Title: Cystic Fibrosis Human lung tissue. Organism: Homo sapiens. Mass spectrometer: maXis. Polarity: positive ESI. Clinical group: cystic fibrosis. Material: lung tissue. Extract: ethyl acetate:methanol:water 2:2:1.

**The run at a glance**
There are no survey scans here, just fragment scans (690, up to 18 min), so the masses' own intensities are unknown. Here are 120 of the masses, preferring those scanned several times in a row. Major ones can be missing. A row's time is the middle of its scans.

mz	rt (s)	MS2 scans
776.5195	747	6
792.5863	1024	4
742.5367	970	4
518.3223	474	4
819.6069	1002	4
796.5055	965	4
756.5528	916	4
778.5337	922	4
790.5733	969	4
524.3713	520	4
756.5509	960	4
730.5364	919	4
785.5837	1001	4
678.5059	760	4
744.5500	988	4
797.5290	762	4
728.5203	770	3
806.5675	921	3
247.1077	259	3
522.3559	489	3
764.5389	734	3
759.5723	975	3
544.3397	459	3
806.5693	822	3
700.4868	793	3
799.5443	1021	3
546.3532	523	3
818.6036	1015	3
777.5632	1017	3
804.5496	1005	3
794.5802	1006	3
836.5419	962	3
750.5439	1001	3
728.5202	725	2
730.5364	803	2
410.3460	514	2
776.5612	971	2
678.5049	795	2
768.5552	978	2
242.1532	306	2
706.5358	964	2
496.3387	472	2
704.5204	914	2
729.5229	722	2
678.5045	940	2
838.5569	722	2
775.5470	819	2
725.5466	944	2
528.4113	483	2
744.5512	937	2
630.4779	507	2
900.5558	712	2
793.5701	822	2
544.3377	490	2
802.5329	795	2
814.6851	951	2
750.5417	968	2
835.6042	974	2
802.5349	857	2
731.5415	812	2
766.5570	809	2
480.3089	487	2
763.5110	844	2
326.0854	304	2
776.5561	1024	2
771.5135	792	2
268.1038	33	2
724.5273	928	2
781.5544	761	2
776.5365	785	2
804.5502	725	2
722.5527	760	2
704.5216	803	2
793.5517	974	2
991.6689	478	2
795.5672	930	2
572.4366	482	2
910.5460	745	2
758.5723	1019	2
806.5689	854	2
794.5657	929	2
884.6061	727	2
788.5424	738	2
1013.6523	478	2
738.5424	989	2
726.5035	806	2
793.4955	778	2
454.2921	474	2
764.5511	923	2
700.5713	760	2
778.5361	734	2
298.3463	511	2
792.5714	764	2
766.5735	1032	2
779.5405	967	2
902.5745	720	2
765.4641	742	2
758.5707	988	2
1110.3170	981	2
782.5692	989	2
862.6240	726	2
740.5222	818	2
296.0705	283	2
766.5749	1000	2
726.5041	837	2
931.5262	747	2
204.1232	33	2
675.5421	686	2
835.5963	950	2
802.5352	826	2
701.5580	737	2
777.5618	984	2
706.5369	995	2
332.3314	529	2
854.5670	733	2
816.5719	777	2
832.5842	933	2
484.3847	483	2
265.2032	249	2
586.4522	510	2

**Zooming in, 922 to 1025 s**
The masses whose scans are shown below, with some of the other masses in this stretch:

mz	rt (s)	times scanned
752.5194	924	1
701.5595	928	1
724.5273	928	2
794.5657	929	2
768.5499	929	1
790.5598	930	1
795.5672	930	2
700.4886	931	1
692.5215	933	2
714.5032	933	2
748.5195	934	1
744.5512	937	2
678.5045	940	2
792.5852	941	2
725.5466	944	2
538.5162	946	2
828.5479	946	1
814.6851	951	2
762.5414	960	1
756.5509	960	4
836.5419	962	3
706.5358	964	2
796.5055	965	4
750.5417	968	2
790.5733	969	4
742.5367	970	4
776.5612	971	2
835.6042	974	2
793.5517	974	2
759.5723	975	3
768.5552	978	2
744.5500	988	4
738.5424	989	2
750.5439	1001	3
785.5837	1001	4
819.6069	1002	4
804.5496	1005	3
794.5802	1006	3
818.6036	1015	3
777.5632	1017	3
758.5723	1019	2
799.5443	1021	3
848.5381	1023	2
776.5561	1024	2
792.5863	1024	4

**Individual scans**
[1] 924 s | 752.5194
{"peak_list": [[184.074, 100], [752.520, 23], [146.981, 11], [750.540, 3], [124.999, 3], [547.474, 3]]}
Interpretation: The ion is C40H76NNaO8P+. Confidence 0.93. Class: Glycerophospholipids. This ion alone may not settle the call.

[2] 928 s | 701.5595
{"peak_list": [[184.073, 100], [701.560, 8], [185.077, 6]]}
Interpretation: C39H78N2O6P+; most likely C39H77N2O6P as [M+H]+. No structure assigned. Confidence 0.99. Class: Sphingolipids.

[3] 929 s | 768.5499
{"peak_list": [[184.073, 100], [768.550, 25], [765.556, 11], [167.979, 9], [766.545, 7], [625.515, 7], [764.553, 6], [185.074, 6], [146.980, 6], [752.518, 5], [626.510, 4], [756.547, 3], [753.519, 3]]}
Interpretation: C43H79NO8P+; most likely C43H78NO8P as [M+H]+. No structure assigned. Confidence 0.95. Class: Glycerophospholipids.
Assigned peaks: 752.518 C42H75NO8P+

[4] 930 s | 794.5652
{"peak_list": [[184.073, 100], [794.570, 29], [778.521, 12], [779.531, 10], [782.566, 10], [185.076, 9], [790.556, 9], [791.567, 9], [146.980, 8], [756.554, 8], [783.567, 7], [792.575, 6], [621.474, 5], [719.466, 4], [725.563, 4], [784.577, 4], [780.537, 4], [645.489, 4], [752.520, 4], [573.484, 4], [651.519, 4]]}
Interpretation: C45H81NO8P+; most likely C45H80NO8P as [M+H]+. No structure assigned. Confidence 0.73.
Assigned peaks: 794.570 precursor; 756.554 C42H79NO8P+

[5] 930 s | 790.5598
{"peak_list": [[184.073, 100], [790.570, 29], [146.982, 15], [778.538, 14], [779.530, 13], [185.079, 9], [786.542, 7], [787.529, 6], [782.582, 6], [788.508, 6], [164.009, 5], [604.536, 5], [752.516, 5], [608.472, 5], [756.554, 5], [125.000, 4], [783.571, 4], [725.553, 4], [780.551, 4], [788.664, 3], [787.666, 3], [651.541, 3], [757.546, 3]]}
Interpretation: Best ion formula, uncertain: C42H81NO10P+. Confidence 0.89. Class: Glycerophospholipids.
Assigned peaks: 125.000 C2H6O4P+

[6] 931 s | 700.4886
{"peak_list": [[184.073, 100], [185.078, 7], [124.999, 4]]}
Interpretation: The ion is C36H72NNaO8P+. Confidence 0.98. Class: Glycerophospholipids. This ion alone may not settle the call.

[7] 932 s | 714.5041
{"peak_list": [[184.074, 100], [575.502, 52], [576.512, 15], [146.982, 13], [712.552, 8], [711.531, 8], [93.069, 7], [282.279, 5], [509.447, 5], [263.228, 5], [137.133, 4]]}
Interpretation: The ion is C37H74NNaO8P+. Confidence 0.96. Class: Glycerophospholipids. This ion alone may not settle the call.
Assigned peaks: 576.512 C33H71NO4P+; 575.502 C35H68NaO4+; 282.279 C18H36NO+; 137.133 C10H17+; 93.069 C7H9+

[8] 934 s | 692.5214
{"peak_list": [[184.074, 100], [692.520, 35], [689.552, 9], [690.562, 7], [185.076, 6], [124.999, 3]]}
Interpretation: Level 3: PC 29:0 | C37H74NO8P | [M+H]+.

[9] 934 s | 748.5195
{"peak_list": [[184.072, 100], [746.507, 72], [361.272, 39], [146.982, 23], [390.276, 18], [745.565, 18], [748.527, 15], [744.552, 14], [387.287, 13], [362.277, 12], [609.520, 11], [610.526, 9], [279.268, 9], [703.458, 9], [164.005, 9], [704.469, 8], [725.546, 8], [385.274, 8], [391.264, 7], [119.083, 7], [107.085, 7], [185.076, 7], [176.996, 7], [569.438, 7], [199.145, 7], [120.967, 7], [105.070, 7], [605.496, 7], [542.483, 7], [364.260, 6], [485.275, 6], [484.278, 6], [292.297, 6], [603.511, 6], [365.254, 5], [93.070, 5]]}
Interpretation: By mass alone: 107.085 C8H11+, 105.070 C8H9+.

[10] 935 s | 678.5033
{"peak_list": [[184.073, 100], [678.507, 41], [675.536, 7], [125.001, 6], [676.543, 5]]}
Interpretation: C36H73NO8P+; most likely C36H72NO8P as [M+H]+. No structure assigned. Confidence 0.99. Class: Glycerophospholipids.
Assigned peaks: 678.507 precursor; 125.001 C2H6O4P+

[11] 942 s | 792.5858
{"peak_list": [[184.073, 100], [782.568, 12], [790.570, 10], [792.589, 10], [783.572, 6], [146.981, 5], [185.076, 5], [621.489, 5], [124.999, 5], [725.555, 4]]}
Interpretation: Likely the lipid PC O-38:6 (C46H82NO7P, [M+H]+). Confidence 0.87.
Assigned peaks: 792.589 precursor; 124.999 C2H6O4P+

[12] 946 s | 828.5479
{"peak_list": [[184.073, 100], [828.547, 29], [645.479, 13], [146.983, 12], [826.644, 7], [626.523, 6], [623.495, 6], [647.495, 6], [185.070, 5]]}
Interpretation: C48H79NO8P+; most likely C48H78NO8P as [M+H]+. No structure assigned. Confidence 0.84. Class: Glycerophospholipids.
Assigned peaks: 828.547 precursor; 626.523 C37H73NO4P+

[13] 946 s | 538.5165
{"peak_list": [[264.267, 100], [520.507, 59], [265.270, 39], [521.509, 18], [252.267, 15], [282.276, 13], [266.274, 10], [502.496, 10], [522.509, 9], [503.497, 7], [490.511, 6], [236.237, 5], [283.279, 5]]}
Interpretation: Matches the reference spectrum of Cer 18:1;O2/16:0: C34H67NO3, ion [M+H]+. Belongs to ceramide.
Assigned peaks: 520.507 C34H66NO2+; 502.496 C34H64NO+; 264.267 C18H34N+; 252.267 C17H34N+

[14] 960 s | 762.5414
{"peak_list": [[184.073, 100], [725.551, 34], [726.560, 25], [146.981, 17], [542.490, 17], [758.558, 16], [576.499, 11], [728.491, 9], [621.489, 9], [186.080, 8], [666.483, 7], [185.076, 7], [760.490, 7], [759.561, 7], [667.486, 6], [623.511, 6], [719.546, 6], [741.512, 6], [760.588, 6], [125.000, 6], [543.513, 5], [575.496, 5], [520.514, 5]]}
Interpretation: A weak lead: PC 36:5, C44H78NO8P, [M+H-H2O]+. Confidence 0.52.
Assigned peaks: 667.486 C42H68O4P+; 666.483 C38H69NO6P+; 576.499 C36H66NO4+; 543.513 C37H67O2+; 125.000 C2H6O4P+

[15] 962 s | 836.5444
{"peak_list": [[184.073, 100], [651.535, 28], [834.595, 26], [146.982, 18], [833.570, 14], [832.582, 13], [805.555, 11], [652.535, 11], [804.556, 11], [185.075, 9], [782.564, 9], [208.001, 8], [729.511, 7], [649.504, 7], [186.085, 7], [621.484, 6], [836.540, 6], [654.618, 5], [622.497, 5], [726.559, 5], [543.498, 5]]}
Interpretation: C46H79NO10P+; most likely C46H78NO10P as [M+H]+. No structure assigned. Confidence 0.92. Class: Glycerophospholipids.
Assigned peaks: 836.540 precursor; 729.511 C40H74O9P+; 649.504 C39H69O7+; 543.498 C33H67O5+; 208.001 C5H7NO6P+

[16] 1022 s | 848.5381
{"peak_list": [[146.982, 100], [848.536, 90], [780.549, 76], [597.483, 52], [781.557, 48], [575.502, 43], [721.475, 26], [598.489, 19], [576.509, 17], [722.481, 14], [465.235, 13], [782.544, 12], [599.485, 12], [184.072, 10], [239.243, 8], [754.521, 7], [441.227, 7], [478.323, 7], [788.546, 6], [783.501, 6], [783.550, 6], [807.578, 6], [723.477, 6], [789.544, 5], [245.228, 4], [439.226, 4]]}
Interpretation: Best ion formula, uncertain: C45H80NNaO10P+. This ion alone may not settle the call. Confidence 0.76.
Assigned peaks: 848.536 precursor; 783.550 C44H80O9P+; 781.557 C44H80NO8P+•

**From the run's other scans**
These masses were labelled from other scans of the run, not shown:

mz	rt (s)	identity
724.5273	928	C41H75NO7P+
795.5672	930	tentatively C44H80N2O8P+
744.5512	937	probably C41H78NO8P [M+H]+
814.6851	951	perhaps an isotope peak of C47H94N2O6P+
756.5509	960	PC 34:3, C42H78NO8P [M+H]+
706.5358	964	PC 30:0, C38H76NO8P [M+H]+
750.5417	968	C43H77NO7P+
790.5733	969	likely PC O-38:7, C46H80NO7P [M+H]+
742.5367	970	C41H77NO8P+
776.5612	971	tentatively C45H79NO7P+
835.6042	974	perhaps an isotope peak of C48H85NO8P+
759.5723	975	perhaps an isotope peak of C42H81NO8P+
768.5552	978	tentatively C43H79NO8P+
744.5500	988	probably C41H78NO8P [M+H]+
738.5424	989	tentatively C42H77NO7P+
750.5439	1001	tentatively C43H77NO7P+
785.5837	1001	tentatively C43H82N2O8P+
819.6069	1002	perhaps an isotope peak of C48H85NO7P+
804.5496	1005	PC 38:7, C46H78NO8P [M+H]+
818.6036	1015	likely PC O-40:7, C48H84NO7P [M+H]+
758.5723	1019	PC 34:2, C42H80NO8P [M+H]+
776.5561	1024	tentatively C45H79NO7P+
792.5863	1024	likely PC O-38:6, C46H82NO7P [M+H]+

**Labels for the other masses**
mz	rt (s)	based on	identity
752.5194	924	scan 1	probably C40H76NNaO8P+
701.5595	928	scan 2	probably C39H77N2O6P [M+H]+
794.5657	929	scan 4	probably C45H80NO8P [M+H]+
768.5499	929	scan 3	probably C43H78NO8P [M+H]+
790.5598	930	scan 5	tentatively C42H81NO10P+
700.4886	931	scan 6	probably C36H72NNaO8P+
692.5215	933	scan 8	PC 29:0, C37H74NO8P [M+H]+
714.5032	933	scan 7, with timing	probably [M+Na]+ of the molecule that gives 692.5215 (PC 29:0)
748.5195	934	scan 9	unknown
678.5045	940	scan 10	probably C36H72NO8P [M+H]+
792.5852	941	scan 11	likely PC O-38:6, C46H82NO7P [M+H]+
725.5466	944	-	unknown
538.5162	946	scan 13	putatively Cer 18:1;O2/16:0, C34H67NO3 [M+H]+
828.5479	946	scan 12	probably C48H78NO8P [M+H]+
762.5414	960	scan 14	tentatively PC 36:5, C44H78NO8P [M+H-H2O]+
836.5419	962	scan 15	probably C46H78NO10P [M+H]+
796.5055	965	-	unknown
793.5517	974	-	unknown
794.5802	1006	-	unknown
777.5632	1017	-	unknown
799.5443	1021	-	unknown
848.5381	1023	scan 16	tentatively C45H80NNaO10P+

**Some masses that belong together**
- At 933 s, 2 masses probably come from one molecule, PC 29:0 (C37H74NO8P): 692.5215 [M+H]+ and 714.5032 [M+Na]+.